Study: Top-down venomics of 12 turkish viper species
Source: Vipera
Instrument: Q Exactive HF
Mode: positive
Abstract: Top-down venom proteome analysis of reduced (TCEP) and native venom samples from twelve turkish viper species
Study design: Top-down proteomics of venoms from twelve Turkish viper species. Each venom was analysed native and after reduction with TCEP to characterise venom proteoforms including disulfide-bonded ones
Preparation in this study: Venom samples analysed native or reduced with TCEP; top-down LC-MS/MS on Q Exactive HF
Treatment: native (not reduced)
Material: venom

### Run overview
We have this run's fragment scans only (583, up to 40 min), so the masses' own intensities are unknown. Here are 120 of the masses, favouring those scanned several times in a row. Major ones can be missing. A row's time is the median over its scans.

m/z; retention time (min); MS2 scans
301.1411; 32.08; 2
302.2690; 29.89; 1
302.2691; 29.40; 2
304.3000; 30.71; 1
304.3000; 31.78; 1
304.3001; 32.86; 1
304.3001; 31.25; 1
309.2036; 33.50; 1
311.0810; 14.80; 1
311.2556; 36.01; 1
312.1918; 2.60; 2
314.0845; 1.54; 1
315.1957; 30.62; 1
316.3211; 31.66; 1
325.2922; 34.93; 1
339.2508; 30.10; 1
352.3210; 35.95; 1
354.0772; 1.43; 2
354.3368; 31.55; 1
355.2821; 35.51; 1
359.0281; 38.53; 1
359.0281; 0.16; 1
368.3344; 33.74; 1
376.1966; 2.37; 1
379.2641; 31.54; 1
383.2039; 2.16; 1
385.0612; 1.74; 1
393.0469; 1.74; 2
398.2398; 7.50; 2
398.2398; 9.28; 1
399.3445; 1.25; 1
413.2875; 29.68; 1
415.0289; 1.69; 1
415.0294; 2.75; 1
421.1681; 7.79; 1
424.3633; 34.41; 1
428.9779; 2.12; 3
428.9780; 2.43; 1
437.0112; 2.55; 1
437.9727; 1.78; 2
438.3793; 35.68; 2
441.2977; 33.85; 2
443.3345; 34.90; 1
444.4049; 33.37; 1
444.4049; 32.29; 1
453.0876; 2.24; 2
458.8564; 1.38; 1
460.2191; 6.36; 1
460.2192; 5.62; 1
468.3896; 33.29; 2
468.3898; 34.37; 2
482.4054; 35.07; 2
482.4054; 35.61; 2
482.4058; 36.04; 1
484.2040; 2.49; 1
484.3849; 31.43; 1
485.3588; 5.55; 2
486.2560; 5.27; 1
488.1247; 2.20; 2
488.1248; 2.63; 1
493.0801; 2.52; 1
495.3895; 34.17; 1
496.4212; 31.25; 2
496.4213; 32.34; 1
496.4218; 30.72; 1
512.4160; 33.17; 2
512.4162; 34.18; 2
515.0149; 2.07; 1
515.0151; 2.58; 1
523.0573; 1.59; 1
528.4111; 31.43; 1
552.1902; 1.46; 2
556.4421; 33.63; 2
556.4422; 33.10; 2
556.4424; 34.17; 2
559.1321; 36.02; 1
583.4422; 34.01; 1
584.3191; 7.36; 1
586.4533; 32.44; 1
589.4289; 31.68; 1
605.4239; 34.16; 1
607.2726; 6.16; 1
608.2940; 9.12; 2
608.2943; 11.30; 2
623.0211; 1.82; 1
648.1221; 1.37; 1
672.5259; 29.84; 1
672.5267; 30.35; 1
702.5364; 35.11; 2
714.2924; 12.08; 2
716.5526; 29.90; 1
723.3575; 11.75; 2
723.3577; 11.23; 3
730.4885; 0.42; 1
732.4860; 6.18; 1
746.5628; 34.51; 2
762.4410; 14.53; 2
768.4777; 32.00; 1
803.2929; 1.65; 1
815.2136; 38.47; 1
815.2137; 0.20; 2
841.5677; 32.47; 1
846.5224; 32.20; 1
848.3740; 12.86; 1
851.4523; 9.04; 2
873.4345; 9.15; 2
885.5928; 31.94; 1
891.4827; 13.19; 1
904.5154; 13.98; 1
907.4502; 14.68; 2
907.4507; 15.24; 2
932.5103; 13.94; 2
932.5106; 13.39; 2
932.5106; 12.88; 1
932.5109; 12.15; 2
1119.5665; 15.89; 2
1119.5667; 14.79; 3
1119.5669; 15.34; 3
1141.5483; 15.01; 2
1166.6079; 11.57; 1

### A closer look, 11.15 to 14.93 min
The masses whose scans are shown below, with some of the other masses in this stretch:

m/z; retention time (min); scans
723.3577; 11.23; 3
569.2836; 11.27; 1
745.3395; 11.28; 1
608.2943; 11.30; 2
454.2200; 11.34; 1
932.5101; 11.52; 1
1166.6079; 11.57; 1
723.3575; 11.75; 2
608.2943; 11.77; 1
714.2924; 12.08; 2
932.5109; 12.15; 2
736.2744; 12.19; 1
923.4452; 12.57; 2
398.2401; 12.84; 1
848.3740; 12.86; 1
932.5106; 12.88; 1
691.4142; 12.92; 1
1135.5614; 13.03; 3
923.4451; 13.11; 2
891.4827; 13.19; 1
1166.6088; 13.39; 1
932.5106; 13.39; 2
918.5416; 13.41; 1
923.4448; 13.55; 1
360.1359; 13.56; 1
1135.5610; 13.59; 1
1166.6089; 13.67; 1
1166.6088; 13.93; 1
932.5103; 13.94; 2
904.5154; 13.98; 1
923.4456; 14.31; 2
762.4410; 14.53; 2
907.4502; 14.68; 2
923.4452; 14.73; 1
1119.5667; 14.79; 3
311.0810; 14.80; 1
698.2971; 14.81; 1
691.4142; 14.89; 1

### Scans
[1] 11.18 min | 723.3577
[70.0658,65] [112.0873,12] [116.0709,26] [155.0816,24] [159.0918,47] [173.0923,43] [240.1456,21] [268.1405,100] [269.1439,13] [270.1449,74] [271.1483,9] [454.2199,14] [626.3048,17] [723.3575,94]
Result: C34H47N10O8+; most likely C34H46N10O8 as [M+H]+. No structure assigned. Estimated probability 0.99.
Candidates for C34H46N10O8 [M+H]+, with the chance of each:
N=C(N)NCCCC(NC(=O)C1CCC(=O)N1)C(=O)NC(Cc1c[nH]c2ccccc12)C(=O)N1CCCC1C(=O)NCC(=O)N1CCCC1C(=O)O (in silico) 20%
other 80%

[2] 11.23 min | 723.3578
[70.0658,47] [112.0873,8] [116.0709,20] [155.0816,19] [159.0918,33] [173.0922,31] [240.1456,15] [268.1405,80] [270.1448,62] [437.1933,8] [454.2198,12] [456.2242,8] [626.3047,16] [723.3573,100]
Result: Fragments: 270.1448 C12H20N3O4+, 70.0658 C4H8N+. C34H47N10O8+; most likely C34H46N10O8 as [M+H]+. No structure assigned. Estimated probability 0.99.
Candidates for C34H46N10O8 [M+H]+, with the chance of each:
N=C(N)NCCCC(NC(=O)C1CCC(=O)N1)C(=O)NC(Cc1c[nH]c2ccccc12)C(=O)N1CCCC1C(=O)NCC(=O)N1CCCC1C(=O)O (in silico) 20%
other 80%

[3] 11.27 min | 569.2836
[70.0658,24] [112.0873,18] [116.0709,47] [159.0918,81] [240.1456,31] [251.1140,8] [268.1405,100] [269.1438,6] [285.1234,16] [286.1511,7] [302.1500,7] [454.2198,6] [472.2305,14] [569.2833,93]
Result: Fragments: 268.1405 C11H18N5O3+, 159.0918 C10H11N2+, 116.0709 C5H10NO2+. C27H37N8O6+; most likely C27H36N8O6 as [M+H]+. No structure assigned. Estimated probability 0.99. Likely class: Polypeptides.
Candidates for C27H36N8O6 [M+H]+, with the chance of each:
N=C(N)NCCCC(NC(=O)C1CCC(=O)N1)C(=O)NC(Cc1c[nH]c2ccccc12)C(=O)N1CCCC1C(=O)O (in silico) 21%
other 79%

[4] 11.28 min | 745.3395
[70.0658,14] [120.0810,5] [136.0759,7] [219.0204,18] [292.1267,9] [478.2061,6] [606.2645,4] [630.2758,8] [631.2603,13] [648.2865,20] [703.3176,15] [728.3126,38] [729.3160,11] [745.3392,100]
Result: Appears at about the same time as scan 1, and the two masses fit one molecule, C34H46N10O8, as [M+H]+ there and [M+Na]+ here. That would make the ion C34H46N10NaO8+.

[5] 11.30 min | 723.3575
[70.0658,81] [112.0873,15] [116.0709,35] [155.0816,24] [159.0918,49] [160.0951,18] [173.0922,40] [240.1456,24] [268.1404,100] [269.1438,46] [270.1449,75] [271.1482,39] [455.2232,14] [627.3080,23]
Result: Assigned ions: 270.1449 C12H20N3O4+, 70.0658 C4H8N+. C34H47N10O8+; most likely C34H46N10O8 as [M+H]+. No structure assigned. Estimated probability 0.97.
Candidates for C34H46N10O8 [M+H]+, with the chance of each:
N=C(N)NCCCC(NC(=O)C1CCC(=O)N1)C(=O)NC(Cc1c[nH]c2ccccc12)C(=O)N1CCCC1C(=O)NCC(=O)N1CCCC1C(=O)O (in silico) 20%
other 80%

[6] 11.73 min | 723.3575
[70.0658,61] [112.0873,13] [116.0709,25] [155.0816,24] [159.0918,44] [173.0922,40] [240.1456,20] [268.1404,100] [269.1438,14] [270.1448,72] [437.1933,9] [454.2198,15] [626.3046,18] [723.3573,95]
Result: C34H47N10O8+; most likely C34H46N10O8 as [M+H]+. No structure assigned. Estimated probability 0.99.
Candidates for C34H46N10O8 [M+H]+, with the chance of each:
N=C(N)NCCCC(NC(=O)C1CCC(=O)N1)C(=O)NC(Cc1c[nH]c2ccccc12)C(=O)N1CCCC1C(=O)NCC(=O)N1CCCC1C(=O)O (in silico) 20%
other 80%

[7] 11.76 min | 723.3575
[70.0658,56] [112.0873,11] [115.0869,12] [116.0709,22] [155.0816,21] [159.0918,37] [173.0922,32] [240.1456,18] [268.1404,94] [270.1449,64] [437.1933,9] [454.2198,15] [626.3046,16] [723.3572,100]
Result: Fragments: 270.1449 C12H20N3O4+, 173.0922 C7H13N2O3+, 159.0918 C10H11N2+, 70.0658 C4H8N+. C34H47N10O8+; most likely C34H46N10O8 as [M+H]+. No structure assigned. Estimated probability 0.99.
Candidates for C34H46N10O8 [M+H]+, with the chance of each:
N=C(N)NCCCC(NC(=O)C1CCC(=O)N1)C(=O)NC(Cc1c[nH]c2ccccc12)C(=O)N1CCCC1C(=O)NCC(=O)N1CCCC1C(=O)O (in silico) 20%
other 80%

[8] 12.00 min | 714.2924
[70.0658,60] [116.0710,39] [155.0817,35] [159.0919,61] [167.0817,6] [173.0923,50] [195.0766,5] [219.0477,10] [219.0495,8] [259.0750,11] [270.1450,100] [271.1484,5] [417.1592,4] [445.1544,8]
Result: Low-mass fragments fit 173.0923 C7H13N2O3+, 159.0919 C10H11N2+, 155.0817 C7H11N2O2+, 116.0710 C5H10NO2+, 70.0658 C4H8N+.

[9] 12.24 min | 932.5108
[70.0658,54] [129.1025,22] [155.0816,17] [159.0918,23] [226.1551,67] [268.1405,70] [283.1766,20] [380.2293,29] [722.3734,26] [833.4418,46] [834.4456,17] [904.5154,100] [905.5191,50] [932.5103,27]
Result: Fragment formulas: 904.5154 C44H66N13O8+, 833.4418 C40H57N12O8+, 226.1551 C11H20N3O2+, 70.0658 C4H8N+. C45H66N13O9+; most likely C45H65N13O9 as [M+H]+. No structure assigned. Estimated probability 0.77.

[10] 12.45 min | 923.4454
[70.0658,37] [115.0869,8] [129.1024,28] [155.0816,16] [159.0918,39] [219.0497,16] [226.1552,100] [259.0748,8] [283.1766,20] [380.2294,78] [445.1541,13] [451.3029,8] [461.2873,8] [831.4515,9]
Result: Fragments: 226.1552 C11H20N3O2+, 159.0918 C10H11N2+. C44H63N10O10S+; most likely C44H62N10O10S as [M+H]+. No structure assigned. Estimated probability 0.92.

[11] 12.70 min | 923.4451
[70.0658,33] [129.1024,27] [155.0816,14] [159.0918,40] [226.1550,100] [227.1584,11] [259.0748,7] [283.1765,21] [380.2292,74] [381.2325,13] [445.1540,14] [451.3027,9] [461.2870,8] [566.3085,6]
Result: Assigned ions: 226.1550 C11H20N3O2+, 159.0918 C10H11N2+. C44H63N10O10S+; most likely C44H62N10O10S as [M+H]+. No structure assigned. Estimated probability 0.93.

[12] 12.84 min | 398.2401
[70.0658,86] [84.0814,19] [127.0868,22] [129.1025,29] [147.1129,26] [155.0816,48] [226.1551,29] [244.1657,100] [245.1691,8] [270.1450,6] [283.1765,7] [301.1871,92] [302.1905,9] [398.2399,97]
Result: Fragments: 301.1871 C13H25N4O4+, 244.1657 C11H22N3O3+, 155.0816 C7H11N2O2+, 70.0658 C4H8N+. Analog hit: prolylprolyllysine | NCCCCC(NC(=O)C1CCCN1C(=O)C1CCCN1)C(=O)O | [M+H]+ | delta +57.0215 | +C2H3NO. 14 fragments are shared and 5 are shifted. Formula C18H31N5O5, [M+H]+. The formula is firmer than the structure.

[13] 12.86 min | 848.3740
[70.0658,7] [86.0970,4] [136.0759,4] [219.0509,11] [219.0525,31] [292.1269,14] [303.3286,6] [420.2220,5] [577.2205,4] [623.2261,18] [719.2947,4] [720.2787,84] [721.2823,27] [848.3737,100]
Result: Low-mass fragments fit 136.0759 C8H10NO+, 86.0970 C5H12N+, 70.0658 C4H8N+.

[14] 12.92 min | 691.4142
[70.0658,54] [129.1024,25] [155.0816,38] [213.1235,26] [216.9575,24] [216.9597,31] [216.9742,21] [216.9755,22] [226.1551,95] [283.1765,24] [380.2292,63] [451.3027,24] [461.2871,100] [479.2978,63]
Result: Assigned ions: 479.2978 C23H39N6O5+, 226.1551 C11H20N3O2+, 213.1235 C10H17N2O3+, 155.0816 C7H11N2O2+, 129.1024 C6H13N2O+, 70.0658 C4H8N+. C33H55N8O8+; most likely C33H54N8O8 as [M+H]+. No structure assigned. Estimated probability 0.96. Likely class: Polypeptides.
Candidates for C33H54N8O8 [M+H]+, with the chance of each:
CC(C)C(NC(=O)C(CCCCN)NC(=O)C1CCCN1C(=O)CNC(=O)C1CCCN1)C(=O)N1CCCC1C(=O)N1CCCC1C(=O)O (in silico) 21%
other 79%

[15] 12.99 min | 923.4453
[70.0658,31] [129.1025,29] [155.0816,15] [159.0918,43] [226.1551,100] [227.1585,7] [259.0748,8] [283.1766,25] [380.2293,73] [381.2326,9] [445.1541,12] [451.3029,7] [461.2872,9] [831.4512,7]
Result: Fragments: 226.1551 C11H20N3O2+, 159.0918 C10H11N2+, 70.0658 C4H8N+. C44H63N10O10S+; most likely C44H62N10O10S as [M+H]+. No structure assigned. Estimated probability 0.93. Likely class: Carboxylic acids and derivatives.

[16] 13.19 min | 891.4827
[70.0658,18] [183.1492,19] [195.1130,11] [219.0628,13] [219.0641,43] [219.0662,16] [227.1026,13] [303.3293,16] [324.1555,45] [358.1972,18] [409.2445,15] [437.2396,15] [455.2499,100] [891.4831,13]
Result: Low-mass fragments fit 70.0658 C4H8N+.

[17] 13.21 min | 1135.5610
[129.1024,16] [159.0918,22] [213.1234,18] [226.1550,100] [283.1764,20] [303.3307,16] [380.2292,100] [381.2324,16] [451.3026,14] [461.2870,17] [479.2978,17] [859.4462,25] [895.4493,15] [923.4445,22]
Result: Low-mass fragments fit 159.0918 C10H11N2+, 129.1024 C6H13N2O+.

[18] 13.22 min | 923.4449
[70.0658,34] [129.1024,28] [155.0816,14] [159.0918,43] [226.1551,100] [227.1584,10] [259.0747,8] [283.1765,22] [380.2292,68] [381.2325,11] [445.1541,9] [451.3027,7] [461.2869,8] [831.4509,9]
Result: Peaks explained: 226.1551 C11H20N3O2+, 159.0918 C10H11N2+, 129.1024 C6H13N2O+, 70.0658 C4H8N+. C44H63N10O10S+; most likely C44H62N10O10S as [M+H]+. No structure assigned. Estimated probability 0.93.

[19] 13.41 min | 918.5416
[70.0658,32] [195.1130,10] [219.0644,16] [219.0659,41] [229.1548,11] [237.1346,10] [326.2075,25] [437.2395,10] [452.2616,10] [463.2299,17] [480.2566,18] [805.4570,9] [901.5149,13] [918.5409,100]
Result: Mass differences fit NH3 to 901.5149. Low-mass fragments fit 70.0658 C4H8N+.

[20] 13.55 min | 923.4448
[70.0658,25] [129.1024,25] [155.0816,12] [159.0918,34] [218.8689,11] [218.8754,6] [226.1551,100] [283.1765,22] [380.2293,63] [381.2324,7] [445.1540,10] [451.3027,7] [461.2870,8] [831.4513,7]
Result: Assigned product ions: 831.4513 C42H59N10O8+, 226.1551 C11H20N3O2+, 159.0918 C10H11N2+, 155.0816 C7H11N2O2+, 129.1024 C6H13N2O+, 70.0658 C4H8N+. C44H63N10O10S+; most likely C44H62N10O10S as [M+H]+. No structure assigned. Estimated probability 0.93.

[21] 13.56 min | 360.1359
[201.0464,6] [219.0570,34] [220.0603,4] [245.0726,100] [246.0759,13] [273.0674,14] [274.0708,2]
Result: Ranked ion formulas (unconfirmed): C19H23NO4P+, score 0.84; C18H19FN3O4+, score 0.10. Top candidate: [M+H]+ of C19H22NO4P.

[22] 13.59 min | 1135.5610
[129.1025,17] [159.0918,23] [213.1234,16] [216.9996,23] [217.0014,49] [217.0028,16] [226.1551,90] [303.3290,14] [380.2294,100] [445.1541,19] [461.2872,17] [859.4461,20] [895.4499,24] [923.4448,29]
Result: Low-mass fragments fit 159.0918 C10H11N2+, 129.1025 C6H13N2O+.

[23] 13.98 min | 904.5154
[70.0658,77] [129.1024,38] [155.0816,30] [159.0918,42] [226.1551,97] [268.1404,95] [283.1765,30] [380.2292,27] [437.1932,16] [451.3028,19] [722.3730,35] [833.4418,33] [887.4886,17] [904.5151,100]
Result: Mass differences fit NH3 to 887.4886. Low-mass fragments fit 159.0918 C10H11N2+, 155.0816 C7H11N2O2+, 129.1024 C6H13N2O+, 70.0658 C4H8N+.

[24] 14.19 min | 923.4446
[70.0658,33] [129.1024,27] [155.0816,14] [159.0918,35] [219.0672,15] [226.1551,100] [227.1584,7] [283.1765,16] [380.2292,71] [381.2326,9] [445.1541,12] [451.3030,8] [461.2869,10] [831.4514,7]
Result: Assigned product ions: 226.1551 C11H20N3O2+, 159.0918 C10H11N2+, 129.1024 C6H13N2O+, 70.0658 C4H8N+. C44H63N10O10S+; most likely C44H62N10O10S as [M+H]+. No structure assigned. Estimated probability 0.93.

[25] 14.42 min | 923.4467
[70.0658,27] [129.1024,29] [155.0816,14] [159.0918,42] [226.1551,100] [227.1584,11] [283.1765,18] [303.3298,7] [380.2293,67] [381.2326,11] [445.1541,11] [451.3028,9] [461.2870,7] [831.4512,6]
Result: Fragments: 226.1551 C11H20N3O2+, 159.0918 C10H11N2+, 129.1024 C6H13N2O+, 70.0658 C4H8N+. C44H63N10O10S+; most likely C44H62N10O10S as [M+H]+. No structure assigned. Estimated probability 0.93.

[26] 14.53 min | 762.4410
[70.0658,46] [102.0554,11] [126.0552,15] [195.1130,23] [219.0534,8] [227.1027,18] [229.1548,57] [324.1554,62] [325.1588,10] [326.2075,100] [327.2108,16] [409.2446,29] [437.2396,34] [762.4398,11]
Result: Low-mass fragments fit 126.0552 C6H8NO2+, 102.0554 C4H8NO2+, 70.0658 C4H8N+.

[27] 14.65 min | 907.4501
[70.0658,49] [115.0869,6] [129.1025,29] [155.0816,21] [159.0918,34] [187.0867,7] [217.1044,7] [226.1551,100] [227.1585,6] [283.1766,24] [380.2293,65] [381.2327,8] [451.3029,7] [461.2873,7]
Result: Fragment formulas: 226.1551 C11H20N3O2+, 159.0918 C10H11N2+, 129.1025 C6H13N2O+, 70.0658 C4H8N+. C44H63N10O9S+; most likely C44H62N10O9S as [M+H]+. No structure assigned. Estimated probability 0.97. Likely class: Carboxylic acids and derivatives.

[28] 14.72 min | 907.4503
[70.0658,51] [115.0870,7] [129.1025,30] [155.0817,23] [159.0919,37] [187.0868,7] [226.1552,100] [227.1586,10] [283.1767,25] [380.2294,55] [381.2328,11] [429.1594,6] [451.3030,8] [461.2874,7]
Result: Fragment formulas: 226.1552 C11H20N3O2+, 159.0919 C10H11N2+, 70.0658 C4H8N+. C44H63N10O9S+; most likely C44H62N10O9S as [M+H]+. No structure assigned. Estimated probability 0.97.

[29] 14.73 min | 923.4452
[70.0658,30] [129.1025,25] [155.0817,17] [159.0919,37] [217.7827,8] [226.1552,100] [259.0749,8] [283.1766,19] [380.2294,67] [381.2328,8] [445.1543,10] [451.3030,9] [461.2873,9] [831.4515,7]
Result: Assigned product ions: 226.1552 C11H20N3O2+, 159.0919 C10H11N2+, 129.1025 C6H13N2O+, 70.0658 C4H8N+. C44H63N10O10S+; most likely C44H62N10O10S as [M+H]+. No structure assigned. Estimated probability 0.93.

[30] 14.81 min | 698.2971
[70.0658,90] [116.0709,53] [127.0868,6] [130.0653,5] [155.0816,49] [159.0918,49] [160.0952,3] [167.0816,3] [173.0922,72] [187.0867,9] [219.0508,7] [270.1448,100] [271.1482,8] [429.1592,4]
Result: Ranked ion formulas (unconfirmed): C28H48N3O17+, score 0.11. Low-mass fragments fit 173.0922 C7H13N2O3+, 159.0918 C10H11N2+, 155.0816 C7H11N2O2+, 116.0709 C5H10NO2+, 70.0658 C4H8N+.

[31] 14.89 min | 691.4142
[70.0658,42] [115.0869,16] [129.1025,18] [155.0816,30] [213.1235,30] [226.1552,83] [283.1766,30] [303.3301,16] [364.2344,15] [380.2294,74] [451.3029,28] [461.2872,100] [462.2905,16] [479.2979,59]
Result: Fragments: 479.2979 C23H39N6O5+, 226.1552 C11H20N3O2+. C33H55N8O8+; most likely C33H54N8O8 as [M+H]+. No structure assigned. Estimated probability 0.99.
Candidates for C33H54N8O8 [M+H]+, with the chance of each:
CC(C)C(NC(=O)C(CCCCN)NC(=O)C1CCCN1C(=O)CNC(=O)C1CCCN1)C(=O)N1CCCC1C(=O)N1CCCC1C(=O)O (in silico) 21%
other 79%

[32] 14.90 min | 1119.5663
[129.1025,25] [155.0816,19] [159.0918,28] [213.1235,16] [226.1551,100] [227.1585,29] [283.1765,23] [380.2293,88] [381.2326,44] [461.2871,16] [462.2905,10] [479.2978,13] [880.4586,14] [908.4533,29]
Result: Low-mass fragments fit 159.0918 C10H11N2+, 155.0816 C7H11N2O2+, 129.1025 C6H13N2O+.

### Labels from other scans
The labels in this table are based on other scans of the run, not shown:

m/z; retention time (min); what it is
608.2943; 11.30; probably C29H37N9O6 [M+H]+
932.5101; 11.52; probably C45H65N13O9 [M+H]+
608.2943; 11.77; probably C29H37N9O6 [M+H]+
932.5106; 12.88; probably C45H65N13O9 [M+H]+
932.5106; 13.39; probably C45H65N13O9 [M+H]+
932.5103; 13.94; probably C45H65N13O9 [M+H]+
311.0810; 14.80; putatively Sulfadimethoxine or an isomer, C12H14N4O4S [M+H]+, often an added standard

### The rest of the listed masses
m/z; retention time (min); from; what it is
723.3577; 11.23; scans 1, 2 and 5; probably C34H46N10O8 [M+H]+
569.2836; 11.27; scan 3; probably C27H36N8O6 [M+H]+
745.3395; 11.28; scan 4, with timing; probably [M+Na]+ of the molecule that gives 723.3577 (C34H46N10O8)
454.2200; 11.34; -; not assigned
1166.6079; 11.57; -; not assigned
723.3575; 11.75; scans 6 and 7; probably C34H46N10O8 [M+H]+
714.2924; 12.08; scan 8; not assigned
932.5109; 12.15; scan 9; probably C45H65N13O9 [M+H]+
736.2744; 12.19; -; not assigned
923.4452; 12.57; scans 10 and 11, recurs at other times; probably C44H62N10O10S [M+H]+ (perhaps background, or a peak's tail)
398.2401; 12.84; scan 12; probably C18H31N5O5 [M+H]+
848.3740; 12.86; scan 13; not assigned
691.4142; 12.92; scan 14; probably C33H54N8O8 [M+H]+
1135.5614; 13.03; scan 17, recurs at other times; not assigned (perhaps background, or a peak's tail)
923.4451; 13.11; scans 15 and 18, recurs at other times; probably C44H62N10O10S [M+H]+ (perhaps background, or a peak's tail)
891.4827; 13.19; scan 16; not assigned
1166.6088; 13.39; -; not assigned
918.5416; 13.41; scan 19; not assigned
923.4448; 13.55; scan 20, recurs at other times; probably C44H62N10O10S [M+H]+ (perhaps background, or a peak's tail)
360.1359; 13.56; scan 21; not assigned
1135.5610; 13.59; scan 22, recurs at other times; not assigned (perhaps background, or a peak's tail)
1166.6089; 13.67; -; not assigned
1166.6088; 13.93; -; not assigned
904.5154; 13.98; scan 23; not assigned
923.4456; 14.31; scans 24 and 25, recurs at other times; probably C44H62N10O10S [M+H]+ (perhaps background, or a peak's tail)
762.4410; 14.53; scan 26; not assigned
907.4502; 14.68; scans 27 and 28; probably C44H62N10O9S [M+H]+
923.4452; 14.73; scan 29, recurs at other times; probably C44H62N10O10S [M+H]+ (perhaps background, or a peak's tail)
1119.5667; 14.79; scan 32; not assigned
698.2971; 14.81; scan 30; not assigned
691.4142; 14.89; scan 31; probably C33H54N8O8 [M+H]+

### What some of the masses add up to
- At 11.23 min, 2 masses probably come from one molecule, C34H46N10O8: 723.3577 [M+H]+ and 745.3395 [M+Na]+.